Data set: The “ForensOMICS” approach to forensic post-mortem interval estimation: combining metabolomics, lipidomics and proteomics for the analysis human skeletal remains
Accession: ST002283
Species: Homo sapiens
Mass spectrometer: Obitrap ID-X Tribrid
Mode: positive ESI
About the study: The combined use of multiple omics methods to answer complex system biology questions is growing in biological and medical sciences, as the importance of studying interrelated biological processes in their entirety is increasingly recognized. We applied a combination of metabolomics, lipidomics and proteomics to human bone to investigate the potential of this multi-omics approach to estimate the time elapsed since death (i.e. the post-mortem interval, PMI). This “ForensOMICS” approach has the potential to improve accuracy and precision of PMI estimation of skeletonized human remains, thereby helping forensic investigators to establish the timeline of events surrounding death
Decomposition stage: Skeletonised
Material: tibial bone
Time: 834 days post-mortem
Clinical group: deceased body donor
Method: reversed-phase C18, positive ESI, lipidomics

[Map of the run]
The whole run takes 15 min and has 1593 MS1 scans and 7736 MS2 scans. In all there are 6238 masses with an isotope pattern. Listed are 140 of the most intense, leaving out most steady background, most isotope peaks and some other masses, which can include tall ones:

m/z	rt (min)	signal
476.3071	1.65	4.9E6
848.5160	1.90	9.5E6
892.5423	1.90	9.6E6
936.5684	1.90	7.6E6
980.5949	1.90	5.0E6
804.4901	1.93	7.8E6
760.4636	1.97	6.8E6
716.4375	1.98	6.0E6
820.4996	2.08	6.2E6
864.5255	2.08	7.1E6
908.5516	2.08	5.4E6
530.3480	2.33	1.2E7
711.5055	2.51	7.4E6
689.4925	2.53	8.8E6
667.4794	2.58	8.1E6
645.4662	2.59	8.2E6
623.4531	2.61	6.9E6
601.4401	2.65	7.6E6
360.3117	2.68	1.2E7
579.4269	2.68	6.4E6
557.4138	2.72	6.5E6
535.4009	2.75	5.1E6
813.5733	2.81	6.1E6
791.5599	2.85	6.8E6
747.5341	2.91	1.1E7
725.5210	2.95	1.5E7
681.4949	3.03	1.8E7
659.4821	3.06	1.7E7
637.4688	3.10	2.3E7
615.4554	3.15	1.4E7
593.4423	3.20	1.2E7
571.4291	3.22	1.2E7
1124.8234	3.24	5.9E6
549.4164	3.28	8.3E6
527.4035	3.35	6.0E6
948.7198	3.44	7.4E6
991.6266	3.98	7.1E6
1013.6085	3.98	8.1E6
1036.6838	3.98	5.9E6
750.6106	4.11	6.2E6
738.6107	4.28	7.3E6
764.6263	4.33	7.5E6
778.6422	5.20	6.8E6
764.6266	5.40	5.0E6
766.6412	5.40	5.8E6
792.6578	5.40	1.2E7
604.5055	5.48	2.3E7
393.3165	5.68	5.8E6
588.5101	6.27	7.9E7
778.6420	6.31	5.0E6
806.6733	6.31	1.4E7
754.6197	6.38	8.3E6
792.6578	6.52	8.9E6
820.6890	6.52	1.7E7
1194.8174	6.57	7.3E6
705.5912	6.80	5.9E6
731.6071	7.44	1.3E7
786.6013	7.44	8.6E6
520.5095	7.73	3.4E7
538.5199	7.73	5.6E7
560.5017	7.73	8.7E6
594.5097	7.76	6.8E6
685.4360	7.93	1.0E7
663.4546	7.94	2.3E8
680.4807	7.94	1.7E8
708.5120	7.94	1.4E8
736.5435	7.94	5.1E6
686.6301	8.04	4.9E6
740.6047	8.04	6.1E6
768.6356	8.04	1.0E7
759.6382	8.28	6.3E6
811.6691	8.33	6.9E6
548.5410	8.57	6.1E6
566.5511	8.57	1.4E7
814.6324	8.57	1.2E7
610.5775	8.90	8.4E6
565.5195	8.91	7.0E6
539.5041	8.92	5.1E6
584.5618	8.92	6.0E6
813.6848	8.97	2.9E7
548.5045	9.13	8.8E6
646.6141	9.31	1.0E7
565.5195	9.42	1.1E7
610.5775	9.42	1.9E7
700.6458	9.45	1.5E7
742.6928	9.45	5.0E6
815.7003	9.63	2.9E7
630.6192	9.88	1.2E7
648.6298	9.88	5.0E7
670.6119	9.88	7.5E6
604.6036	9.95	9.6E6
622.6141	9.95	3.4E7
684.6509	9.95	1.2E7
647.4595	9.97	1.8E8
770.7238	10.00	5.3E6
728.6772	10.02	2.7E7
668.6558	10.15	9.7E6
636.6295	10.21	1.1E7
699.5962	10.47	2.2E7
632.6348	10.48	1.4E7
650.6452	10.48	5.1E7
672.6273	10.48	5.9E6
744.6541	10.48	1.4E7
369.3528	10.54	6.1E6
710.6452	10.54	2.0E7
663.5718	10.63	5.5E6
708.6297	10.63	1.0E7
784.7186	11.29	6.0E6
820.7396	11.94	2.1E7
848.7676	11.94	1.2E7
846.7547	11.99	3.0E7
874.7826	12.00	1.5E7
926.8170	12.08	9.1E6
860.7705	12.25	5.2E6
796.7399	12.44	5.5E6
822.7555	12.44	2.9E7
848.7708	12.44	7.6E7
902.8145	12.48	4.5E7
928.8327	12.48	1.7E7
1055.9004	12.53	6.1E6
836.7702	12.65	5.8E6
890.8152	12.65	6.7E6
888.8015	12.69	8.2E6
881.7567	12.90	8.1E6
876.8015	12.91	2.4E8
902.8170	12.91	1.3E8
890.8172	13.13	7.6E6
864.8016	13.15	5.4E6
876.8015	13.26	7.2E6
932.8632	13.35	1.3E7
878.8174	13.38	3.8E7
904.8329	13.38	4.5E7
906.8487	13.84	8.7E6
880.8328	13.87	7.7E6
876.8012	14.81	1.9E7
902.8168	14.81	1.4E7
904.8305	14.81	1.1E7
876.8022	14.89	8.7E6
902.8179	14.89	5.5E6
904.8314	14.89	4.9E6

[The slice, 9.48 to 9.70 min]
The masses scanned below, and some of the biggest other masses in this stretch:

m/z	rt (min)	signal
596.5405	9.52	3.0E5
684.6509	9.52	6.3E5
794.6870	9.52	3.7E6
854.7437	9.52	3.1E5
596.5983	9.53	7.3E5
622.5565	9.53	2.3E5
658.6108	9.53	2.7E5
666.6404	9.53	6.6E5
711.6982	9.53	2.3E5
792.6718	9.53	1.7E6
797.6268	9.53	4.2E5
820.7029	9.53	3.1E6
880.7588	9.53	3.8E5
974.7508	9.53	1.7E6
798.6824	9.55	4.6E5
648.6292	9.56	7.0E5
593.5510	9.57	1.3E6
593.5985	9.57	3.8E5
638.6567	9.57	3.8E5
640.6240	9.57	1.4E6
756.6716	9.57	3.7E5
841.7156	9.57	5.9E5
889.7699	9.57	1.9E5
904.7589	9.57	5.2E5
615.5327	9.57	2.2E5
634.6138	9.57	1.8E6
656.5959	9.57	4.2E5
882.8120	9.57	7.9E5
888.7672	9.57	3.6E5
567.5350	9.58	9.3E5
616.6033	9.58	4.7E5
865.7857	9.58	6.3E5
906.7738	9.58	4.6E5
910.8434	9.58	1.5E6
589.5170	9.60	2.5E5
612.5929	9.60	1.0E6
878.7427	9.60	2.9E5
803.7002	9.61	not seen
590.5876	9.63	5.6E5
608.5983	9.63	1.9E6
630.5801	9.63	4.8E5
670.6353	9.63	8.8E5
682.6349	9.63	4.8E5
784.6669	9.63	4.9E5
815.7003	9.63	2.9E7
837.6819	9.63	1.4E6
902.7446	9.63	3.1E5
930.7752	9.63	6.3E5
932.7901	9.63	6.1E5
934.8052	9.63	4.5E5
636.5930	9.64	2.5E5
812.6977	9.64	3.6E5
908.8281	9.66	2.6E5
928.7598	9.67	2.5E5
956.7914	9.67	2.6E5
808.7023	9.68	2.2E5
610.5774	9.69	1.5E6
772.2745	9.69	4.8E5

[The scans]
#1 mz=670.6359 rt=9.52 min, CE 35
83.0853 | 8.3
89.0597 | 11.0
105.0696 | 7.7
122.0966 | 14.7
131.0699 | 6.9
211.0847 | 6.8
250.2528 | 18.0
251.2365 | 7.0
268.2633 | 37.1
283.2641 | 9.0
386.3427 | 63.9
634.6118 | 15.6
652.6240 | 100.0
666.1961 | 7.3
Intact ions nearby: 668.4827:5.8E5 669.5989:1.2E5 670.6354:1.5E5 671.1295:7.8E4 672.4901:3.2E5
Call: Ion C41H84NO5+, likely [M+H]+ of C41H83NO5; structure open.
Fragment ions:
- 83.0853: C6H11+
- 105.0696: C8H9+
- 122.0966: C8H12N+
- 131.0699: C6H11O3+
- 250.2528: C17H32N+
- 251.2365: C17H31O+
- 268.2633: C17H34NO+
- 634.6118: C41H80NO3+ (2 H2O lost)
- 652.6240: C41H82NO4+ (H2O lost)

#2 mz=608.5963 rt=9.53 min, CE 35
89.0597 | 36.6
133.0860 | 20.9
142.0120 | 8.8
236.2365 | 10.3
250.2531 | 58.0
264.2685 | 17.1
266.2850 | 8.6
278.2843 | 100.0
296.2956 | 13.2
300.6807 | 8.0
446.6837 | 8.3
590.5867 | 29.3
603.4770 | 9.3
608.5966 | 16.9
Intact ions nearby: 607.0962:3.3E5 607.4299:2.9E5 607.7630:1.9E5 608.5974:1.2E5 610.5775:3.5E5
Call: Ion C39H78NO3+, likely [M+H]+ of C39H77NO3; structure open.
Fragment ions:
- 236.2365: C16H30N+
- 250.2531: C17H32N+
- 264.2685: C18H34N+
- 266.2850: C18H36N+
- 278.2843: C19H36N+
- 296.2956: C19H38NO+
- 590.5867: C39H76NO2+ (H2O lost)
- 608.5966: precursor

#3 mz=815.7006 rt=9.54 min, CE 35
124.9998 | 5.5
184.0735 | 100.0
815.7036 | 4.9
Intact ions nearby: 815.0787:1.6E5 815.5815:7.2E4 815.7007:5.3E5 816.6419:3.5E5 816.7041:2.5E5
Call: Lipid SM 42:1;O2 (C47H95N2O6P, [M+H]+); chains and positions are not fixed.
Fragment ions:
- 124.9998: C2H6O4P+
- 184.0735: C5H15NO4P+
- 815.7036: precursor

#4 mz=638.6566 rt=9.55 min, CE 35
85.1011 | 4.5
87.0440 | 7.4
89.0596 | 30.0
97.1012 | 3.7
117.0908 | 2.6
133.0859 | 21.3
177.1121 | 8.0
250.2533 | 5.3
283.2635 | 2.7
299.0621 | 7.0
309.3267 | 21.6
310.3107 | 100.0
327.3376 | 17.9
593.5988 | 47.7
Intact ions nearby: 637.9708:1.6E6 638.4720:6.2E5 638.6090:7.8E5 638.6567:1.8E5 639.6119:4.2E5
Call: Losses from the precursor: C2H7N to 593.5988. Low-mass fragments fit 89.0596 C4H9O2+, 87.0440 C4H7O2+. Possible markers: 89.0596 (polyethylene glycol unit). The spectrum may be mixed.

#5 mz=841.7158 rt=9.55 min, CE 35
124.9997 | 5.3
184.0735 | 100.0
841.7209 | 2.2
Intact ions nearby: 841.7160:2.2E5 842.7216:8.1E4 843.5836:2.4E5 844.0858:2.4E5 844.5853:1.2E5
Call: Fragments are those of a sphingomyelin. Mass fits SM 44:2;O2, C49H97N2O6P, as [M+H]+.
Fragment ions:
- 124.9997: C2H6O4P+
- 184.0735: C5H15NO4P+
- 841.7209: precursor

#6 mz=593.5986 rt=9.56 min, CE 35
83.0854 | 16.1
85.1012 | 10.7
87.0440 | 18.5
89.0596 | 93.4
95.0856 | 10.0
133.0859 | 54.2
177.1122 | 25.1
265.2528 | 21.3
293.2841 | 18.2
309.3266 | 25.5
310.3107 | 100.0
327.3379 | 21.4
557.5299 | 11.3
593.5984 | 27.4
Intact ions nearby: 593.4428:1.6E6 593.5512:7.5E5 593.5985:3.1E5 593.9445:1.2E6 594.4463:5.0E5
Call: [M+H]+ of C38H76N2O2; a weak lead is CCCCCCCCCCCCCCCCCC(=O)NCCNC(=O)CCCCCCCCCCCCCCCCC or something close to it. The spectrum may be mixed.
Fragment ions:
- 83.0854: C6H11+
- 85.1012: C6H13+
- 87.0440: C4H7O2+
- 95.0856: C7H11+
- 265.2528: C18H33O+
- 293.2841: C20H37O+
- 309.3266: C20H41N2+
- 310.3107: C20H40NO+
- 327.3379: C20H43N2O+
- 593.5984: precursor

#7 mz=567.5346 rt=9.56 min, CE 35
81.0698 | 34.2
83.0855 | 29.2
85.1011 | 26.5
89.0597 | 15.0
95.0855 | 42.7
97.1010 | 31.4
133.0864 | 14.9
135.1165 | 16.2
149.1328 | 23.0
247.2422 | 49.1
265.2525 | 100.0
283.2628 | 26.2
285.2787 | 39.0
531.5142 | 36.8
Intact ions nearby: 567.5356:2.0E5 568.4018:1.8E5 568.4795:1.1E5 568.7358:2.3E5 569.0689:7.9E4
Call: The ion is C36H71O4+. Class: Fatty Acyls.
Fragment ions:
- 81.0698: C6H9+
- 83.0855: C6H11+
- 85.1011: C6H13+
- 95.0855: C7H11+
- 97.1010: C7H13+
- 135.1165: C10H15+
- 149.1328: C11H17+
- 247.2422: C18H31+
- 265.2525: C18H33O+
- 283.2628: C18H35O2+
- 285.2787: C18H37O2+
- 531.5142: C36H67O2+ (2 H2O lost)

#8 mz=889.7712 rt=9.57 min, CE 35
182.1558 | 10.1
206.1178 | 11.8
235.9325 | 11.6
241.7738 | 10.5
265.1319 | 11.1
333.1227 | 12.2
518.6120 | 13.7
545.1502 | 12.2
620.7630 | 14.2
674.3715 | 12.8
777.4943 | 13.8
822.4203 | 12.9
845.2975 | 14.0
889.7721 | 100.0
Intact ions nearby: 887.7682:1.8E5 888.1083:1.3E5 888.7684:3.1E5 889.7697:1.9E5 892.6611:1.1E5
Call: Ion formula probably C55H102NO7+. The selected precursor is its M+1 isotope peak.

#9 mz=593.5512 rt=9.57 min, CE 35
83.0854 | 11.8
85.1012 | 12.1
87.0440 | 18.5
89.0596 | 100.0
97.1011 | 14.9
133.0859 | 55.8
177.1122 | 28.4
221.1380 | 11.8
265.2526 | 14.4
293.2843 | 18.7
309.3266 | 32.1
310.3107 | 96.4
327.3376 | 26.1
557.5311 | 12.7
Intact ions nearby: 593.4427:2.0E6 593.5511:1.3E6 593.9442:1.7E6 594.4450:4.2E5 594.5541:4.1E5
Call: Ion formula probably C38H73O4+. The spectrum may be mixed.
Fragment ions:
- 83.0854: C6H11+
- 85.1012: C6H13+
- 87.0440: C4H7O2+
- 97.1011: C7H13+
- 265.2526: C18H33O+
- 293.2843: C20H37O+

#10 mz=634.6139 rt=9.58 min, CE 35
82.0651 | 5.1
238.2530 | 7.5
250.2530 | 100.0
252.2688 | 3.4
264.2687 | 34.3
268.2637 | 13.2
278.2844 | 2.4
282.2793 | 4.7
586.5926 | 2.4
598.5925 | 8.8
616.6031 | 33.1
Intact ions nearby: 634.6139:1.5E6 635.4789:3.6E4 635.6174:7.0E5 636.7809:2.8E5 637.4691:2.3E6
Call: Cer 41:2;O2, C41H79NO3, [M+H]+; ceramide by its class-specific fragments. Sum composition; the individual chains are not resolved.
Fragment ions:
- 82.0651: C5H8N+
- 238.2530: C16H32N+
- 250.2530: C17H32N+
- 264.2687: C18H34N+
- 268.2637: C17H34NO+
- 282.2793: C18H36NO+
- 598.5925: C41H76NO+ (2 H2O lost)
- 616.6031: C41H78NO2+ (H2O lost)

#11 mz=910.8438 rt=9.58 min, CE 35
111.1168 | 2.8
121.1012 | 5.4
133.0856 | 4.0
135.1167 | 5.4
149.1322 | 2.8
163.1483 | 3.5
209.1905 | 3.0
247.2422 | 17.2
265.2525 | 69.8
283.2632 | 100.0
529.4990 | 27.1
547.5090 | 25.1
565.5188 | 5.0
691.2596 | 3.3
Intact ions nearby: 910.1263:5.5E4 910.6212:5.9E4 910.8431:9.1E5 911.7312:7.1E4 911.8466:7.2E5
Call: Low-mass fragments fit 135.1167 C10H15+, 121.1012 C9H13+.

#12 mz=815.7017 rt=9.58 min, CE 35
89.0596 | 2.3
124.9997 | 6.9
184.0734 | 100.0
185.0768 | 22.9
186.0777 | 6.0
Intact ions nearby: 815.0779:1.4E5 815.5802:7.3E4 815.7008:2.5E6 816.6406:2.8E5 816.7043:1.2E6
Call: SM 42:1;O2, C47H95N2O6P, [M+H]+; sphingomyelin by its class-specific fragments.
Fragment ions:
- 124.9997: C2H6O4P+
- 184.0734: C5H15NO4P+

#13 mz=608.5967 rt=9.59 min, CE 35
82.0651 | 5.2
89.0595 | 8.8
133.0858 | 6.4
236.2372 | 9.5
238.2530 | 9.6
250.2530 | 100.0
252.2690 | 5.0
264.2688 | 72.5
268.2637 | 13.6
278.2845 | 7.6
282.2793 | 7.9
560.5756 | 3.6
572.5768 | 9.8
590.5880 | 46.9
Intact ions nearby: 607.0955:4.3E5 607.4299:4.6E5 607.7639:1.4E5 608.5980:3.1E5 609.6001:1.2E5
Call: Lipid: Cer 39:1;O2 (C39H77NO3, [M+H]+).
Fragment ions:
- 82.0651: C5H8N+
- 236.2372: C16H30N+
- 238.2530: C16H32N+
- 250.2530: C17H32N+
- 252.2690: C17H34N+
- 264.2688: C18H34N+
- 268.2637: C17H34NO+
- 278.2845: C19H36N+
- 282.2793: C18H36NO+
- 572.5768: C39H74NO+ (2 H2O lost)
- 590.5880: C39H76NO2+ (H2O lost)

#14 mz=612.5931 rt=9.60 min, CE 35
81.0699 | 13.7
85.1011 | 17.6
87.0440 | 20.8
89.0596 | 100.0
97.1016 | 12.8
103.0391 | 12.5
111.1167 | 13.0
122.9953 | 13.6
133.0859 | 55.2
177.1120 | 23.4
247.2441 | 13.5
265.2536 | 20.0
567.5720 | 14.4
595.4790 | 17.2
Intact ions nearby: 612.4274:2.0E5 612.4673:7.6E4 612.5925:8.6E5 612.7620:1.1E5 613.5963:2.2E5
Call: Ion formula probably C38H78NO4+.
Fragment ions:
- 81.0699: C6H9+
- 85.1011: C6H13+
- 87.0440: C4H7O2+
- 97.1016: C7H13+
- 103.0391: C4H7O3+
- 111.1167: C8H15+
- 567.5720: C37H75O3+ (CH3NO lost)

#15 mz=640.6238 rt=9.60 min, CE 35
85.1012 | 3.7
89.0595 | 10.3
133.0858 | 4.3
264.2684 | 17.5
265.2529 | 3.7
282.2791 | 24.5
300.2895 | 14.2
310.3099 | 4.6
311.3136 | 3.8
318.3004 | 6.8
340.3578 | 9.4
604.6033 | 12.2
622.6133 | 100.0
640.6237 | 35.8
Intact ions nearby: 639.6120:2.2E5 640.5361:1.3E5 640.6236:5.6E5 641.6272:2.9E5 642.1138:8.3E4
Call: Likely the lipid Cer 40:0;O3 (C40H81NO4, [M+H]+).
Fragment ions:
- 264.2684: C18H34N+
- 282.2791: C18H36NO+
- 300.2895: C18H38NO2+
- 310.3099: C20H40NO+
- 318.3004: C18H40NO3+
- 340.3578: C22H46NO+
- 604.6033: C40H78NO2+ (2 H2O lost)
- 622.6133: C40H80NO3+ (H2O lost)
- 640.6237: precursor

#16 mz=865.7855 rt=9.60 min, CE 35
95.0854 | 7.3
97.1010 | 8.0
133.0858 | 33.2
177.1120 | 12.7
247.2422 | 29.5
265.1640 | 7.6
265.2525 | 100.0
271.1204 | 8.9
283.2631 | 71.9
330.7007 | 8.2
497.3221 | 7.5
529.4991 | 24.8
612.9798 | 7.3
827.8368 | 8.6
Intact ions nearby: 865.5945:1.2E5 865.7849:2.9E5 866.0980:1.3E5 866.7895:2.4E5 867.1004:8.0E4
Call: Ion formula probably C54H105O7+. Another ion of the same compound would help confirm this.
Fragment ions:
- 95.0854: C7H11+
- 97.1010: C7H13+
- 247.2422: C18H31+
- 265.1640: C12H25O6+
- 265.2525: C18H33O+
- 283.2631: C18H35O2+

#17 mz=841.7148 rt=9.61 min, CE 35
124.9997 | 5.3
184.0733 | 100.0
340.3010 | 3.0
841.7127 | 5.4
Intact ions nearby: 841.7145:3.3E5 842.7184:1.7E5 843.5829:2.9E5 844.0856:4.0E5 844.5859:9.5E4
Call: [M+H]+ of SM 44:2;O2, C49H97N2O6P (rule-based lipid annotation).
Fragment ions:
- 124.9997: C2H6O4P+
- 184.0733: C5H15NO4P+
- 841.7127: precursor

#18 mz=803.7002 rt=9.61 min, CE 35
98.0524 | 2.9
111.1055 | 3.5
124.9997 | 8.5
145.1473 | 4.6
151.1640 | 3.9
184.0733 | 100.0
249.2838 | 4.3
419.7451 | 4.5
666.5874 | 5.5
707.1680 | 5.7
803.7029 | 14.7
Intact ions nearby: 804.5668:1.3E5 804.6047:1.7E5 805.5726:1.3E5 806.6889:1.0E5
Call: SM 41:0;O2, C46H95N2O6P, [M+H]+; sphingomyelin by its class-specific fragments.
Fragment ions:
- 124.9997: C2H6O4P+
- 184.0733: C5H15NO4P+
- 803.7029: precursor

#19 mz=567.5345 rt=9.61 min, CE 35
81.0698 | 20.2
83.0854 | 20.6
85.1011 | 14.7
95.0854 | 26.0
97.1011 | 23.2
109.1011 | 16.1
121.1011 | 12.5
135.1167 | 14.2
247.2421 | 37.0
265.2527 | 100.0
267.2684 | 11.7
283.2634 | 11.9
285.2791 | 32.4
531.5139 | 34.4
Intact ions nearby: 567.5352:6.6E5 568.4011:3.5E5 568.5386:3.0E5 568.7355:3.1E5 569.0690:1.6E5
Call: The ion is C36H71O4+. Class: Fatty Acyls.
Fragment ions:
- 81.0698: C6H9+
- 83.0854: C6H11+
- 85.1011: C6H13+
- 95.0854: C7H11+
- 97.1011: C7H13+
- 109.1011: C8H13+
- 121.1011: C9H13+
- 135.1167: C10H15+
- 247.2421: C18H31+
- 265.2527: C18H33O+
- 267.2684: C18H35O+
- 283.2634: C18H35O2+
- 285.2791: C18H37O2+
- 531.5139: C36H67O2+ (2 H2O lost)

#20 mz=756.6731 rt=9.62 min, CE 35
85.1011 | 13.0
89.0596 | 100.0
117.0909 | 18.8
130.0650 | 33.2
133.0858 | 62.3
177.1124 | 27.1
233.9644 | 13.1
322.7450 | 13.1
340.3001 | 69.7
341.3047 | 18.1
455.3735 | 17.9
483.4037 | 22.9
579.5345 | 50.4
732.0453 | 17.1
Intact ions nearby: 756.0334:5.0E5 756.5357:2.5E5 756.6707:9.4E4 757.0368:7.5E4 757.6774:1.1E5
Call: Low-mass fragments fit 130.0650 C9H8N+, 117.0909 C6H13O2+, 89.0596 C4H9O2+, 85.1011 C6H13+. Possible markers: 130.0650 (indole methylene), 89.0596 (polyethylene glycol unit). The spectrum may be mixed.

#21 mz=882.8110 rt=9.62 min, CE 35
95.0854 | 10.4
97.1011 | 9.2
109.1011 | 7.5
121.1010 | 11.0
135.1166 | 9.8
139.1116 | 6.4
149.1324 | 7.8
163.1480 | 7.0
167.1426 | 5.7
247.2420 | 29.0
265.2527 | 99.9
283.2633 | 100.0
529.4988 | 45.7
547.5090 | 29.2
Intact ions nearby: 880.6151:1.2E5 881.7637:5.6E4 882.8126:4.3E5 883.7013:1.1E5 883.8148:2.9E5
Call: Ion C54H108NO7+, likely [M+NH4]+ of C54H104O7; structure open.
Structure candidates for C54H104O7 [M+NH4]+, most likely first:
- 33% CCCCCCC(O)CCCCCCCCCCC(=O)OC(CCCCCC)CCCCCCCCCCC(=O)OC(CCCCCC)CCCCCCCCCCC(=O)O
- 67% none of these
Fragment ions:
- 95.0854: C7H11+
- 97.1011: C7H13+
- 109.1011: C8H13+
- 121.1010: C9H13+
- 135.1166: C10H15+
- 139.1116: C9H15O+
- 149.1324: C11H17+
- 163.1480: C12H19+
- 167.1426: C11H19O+
- 247.2420: C18H31+
- 265.2527: C18H33O+
- 283.2633: C18H35O2+

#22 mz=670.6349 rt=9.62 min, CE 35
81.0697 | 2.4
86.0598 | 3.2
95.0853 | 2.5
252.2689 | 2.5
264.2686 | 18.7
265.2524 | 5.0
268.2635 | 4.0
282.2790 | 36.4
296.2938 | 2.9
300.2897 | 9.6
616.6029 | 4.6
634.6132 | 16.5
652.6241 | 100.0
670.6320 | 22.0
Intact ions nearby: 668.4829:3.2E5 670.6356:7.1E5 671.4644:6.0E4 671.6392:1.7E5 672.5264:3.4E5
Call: Ion C41H84NO5+, likely [M+H]+ of C41H83NO5; structure open.
Fragment ions:
- 264.2686: C18H34N+
- 265.2524: C18H33O+
- 268.2635: C17H34NO+
- 282.2790: C18H36NO+
- 300.2897: C18H38NO2+
- 616.6029: C41H78NO2+ (3 H2O lost)
- 634.6132: C41H80NO3+ (2 H2O lost)
- 652.6241: C41H82NO4+ (H2O lost)
- 670.6320: precursor

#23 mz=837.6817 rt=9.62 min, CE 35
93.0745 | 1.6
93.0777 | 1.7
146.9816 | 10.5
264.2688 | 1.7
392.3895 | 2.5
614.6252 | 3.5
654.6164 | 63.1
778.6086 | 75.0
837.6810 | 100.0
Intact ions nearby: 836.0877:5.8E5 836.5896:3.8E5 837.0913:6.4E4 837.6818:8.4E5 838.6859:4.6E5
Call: Comes out with scan 3, and together they fit one molecule, C47H95N2O6P, as [M+H]+ there and [M+Na]+ here. Likely the lipid SM 42:1;O2 (C47H95N2O6P, [M+Na]+).
Fragment ions:
- 146.9816: C2H5NaO4P+
- 614.6252: C42H80NO+
- 778.6086: C44H86NNaO6P+ (C3H9N lost)
- 837.6810: precursor

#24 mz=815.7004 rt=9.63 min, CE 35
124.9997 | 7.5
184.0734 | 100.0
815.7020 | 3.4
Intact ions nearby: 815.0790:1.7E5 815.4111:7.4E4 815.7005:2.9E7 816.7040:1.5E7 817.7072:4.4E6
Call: Ion C47H96N2O6P+, likely [M+H]+ of C47H95N2O6P; structure open. Class: Sphingolipids.
Fragment ions:
- 124.9997: C2H6O4P+
- 184.0734: C5H15NO4P+
- 815.7020: precursor

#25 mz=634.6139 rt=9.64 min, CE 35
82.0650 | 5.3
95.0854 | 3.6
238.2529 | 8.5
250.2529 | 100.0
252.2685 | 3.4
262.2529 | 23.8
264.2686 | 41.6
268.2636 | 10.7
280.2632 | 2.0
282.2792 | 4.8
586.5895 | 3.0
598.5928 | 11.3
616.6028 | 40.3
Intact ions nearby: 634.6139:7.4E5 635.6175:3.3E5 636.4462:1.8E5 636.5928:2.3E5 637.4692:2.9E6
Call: ceramide; Cer 41:2;O2; C41H79NO3; [M+H]+.
Fragment ions:
- 82.0650: C5H8N+
- 238.2529: C16H32N+
- 250.2529: C17H32N+
- 262.2529: C18H32N+
- 264.2686: C18H34N+
- 268.2636: C17H34NO+
- 282.2792: C18H36NO+
- 598.5928: C41H76NO+ (2 H2O lost)
- 616.6028: C41H78NO2+ (H2O lost)

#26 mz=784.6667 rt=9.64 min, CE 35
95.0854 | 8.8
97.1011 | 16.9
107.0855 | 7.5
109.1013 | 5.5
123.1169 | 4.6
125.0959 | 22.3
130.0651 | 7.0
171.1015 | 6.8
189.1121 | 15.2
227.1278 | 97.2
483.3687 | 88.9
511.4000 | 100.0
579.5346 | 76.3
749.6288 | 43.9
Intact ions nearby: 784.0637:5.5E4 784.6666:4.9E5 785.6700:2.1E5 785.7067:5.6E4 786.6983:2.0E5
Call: Ion formula probably C46H90NO8+.
Fragment ions:
- 95.0854: C7H11+
- 97.1011: C7H13+
- 107.0855: C8H11+
- 109.1013: C8H13+
- 123.1169: C9H15+
- 125.0959: C8H13O+
- 171.1015: C9H15O3+
- 189.1121: C9H17O4+
- 227.1278: C12H19O4+
- 483.3687: C28H51O6+
- 511.4000: C30H55O6+
- 579.5346: C37H71O4+
- 749.6288: C46H85O7+ (H2O + NH3 lost)

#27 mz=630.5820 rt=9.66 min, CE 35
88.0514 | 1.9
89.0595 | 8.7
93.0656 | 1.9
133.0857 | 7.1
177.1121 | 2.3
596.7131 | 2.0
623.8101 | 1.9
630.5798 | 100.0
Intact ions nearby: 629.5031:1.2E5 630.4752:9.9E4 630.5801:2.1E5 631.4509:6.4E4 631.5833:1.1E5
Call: Appears at about the same time as scan 13, and the two masses fit one molecule, C39H77NO3, as [M+H]+ there and [M+Na]+ here. Tentatively the lipid Cer 39:1;O2 (C39H77NO3, [M+Na]+). Another ion of the same compound would help confirm this.

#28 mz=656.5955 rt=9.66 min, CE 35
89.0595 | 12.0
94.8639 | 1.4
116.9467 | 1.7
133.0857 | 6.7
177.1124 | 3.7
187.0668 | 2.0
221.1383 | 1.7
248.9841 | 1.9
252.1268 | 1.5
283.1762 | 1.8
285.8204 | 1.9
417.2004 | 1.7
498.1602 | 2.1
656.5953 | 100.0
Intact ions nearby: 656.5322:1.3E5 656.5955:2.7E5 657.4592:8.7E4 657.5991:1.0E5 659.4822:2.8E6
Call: Appears at about the same time as scan 10, and together they fit one molecule, C41H79NO3, as [M+H]+ there and [M+Na]+ here. Likely the lipid Cer 41:2;O2 (C41H79NO3, [M+Na]+). Another ion of the same compound would help confirm this.

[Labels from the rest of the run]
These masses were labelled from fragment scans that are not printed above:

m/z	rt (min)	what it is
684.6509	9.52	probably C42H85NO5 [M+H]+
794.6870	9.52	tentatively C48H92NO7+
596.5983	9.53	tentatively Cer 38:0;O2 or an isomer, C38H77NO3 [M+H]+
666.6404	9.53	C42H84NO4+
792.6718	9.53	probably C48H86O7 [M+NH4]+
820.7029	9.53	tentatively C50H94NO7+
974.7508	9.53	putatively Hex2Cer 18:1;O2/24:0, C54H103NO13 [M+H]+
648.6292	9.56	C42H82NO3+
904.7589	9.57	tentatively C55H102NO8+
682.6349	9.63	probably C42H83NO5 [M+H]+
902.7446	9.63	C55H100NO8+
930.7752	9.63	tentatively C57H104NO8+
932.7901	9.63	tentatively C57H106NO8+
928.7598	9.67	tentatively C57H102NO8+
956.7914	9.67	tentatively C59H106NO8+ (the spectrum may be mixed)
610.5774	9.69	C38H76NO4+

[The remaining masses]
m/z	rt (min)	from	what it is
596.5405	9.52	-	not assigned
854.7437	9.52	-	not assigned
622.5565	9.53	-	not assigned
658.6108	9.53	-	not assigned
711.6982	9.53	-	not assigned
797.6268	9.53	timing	probably [M+Na]+ of the molecule that gives 792.6718 (C48H86O7)
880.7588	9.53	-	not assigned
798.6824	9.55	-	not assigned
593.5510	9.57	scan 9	tentatively C38H73O4+ (the spectrum may be mixed)
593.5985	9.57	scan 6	tentatively CCCCCCCCCCCCCCCCCC(=O)NCCNC(=O)CCCCCCCCCCCCCCCCC or an isomer, C38H76N2O2 [M+H]+ (the spectrum may be mixed), usually a lab contaminant
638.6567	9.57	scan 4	not assigned
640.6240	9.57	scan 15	likely Cer 40:0;O3, C40H81NO4 [M+H]+
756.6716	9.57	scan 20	not assigned
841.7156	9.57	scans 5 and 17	SM 44:2;O2, C49H97N2O6P [M+H]+
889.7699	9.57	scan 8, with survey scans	probably an isotope peak of 888.7672
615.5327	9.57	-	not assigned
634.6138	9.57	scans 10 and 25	Cer 41:2;O2, C41H79NO3 [M+H]+
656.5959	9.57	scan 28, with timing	probably [M+Na]+ of the molecule that gives 634.6138 (Cer 41:2;O2)
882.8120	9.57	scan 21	probably C54H104O7 [M+NH4]+
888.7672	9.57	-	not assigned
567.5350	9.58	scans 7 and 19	C36H71O4+
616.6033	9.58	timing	probably [M+H-H2O]+ of the molecule that gives 634.6138 (Cer 41:2;O2)
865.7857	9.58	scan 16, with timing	probably [M+H]+ of the molecule that gives 882.8120 (C54H104O7)
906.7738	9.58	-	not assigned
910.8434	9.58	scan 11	not assigned
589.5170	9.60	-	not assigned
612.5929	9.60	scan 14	tentatively C38H78NO4+
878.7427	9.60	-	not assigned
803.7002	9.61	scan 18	SM 41:0;O2, C46H95N2O6P [M+H]+ (not in the survey scan, so doubtful)
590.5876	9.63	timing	probably [M+H-H2O]+ of the molecule that gives 608.5983 (Cer 39:1;O2)
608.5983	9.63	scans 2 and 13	Cer 39:1;O2, C39H77NO3 [M+H]+
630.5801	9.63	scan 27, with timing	probably [M+Na]+ of the molecule that gives 608.5983 (Cer 39:1;O2)
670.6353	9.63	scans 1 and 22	probably C41H83NO5 [M+H]+
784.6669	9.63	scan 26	tentatively C46H90NO8+
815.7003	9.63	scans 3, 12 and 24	SM 42:1;O2, C47H95N2O6P [M+H]+
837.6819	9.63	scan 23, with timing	probably [M+Na]+ of the molecule that gives 815.7003 (SM 42:1;O2)
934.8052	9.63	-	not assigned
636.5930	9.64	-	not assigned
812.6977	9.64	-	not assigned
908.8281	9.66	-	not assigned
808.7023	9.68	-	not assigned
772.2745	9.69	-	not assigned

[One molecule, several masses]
- At 9.53 min, 2 masses probably come from one molecule, C48H86O7: 792.6718 [M+NH4]+ and 797.6268 [M+Na]+.
- At 9.57 min, 3 masses probably come from one molecule, Cer 41:2;O2 (C41H79NO3): 634.6138 [M+H]+, 656.5959 [M+Na]+ and 616.6033 [M+H-H2O]+.
- At 9.57 min, 2 masses probably come from one molecule, C54H104O7: 882.8120 [M+NH4]+ and 865.7857 [M+H]+.
- At 9.63 min, 2 masses probably come from one molecule, SM 42:1;O2 (C47H95N2O6P): 815.7003 [M+H]+ and 837.6819 [M+Na]+.
- At 9.63 min, 3 masses probably come from one molecule, Cer 39:1;O2 (C39H77NO3): 608.5983 [M+H]+, 630.5801 [M+Na]+ and 590.5876 [M+H-H2O]+.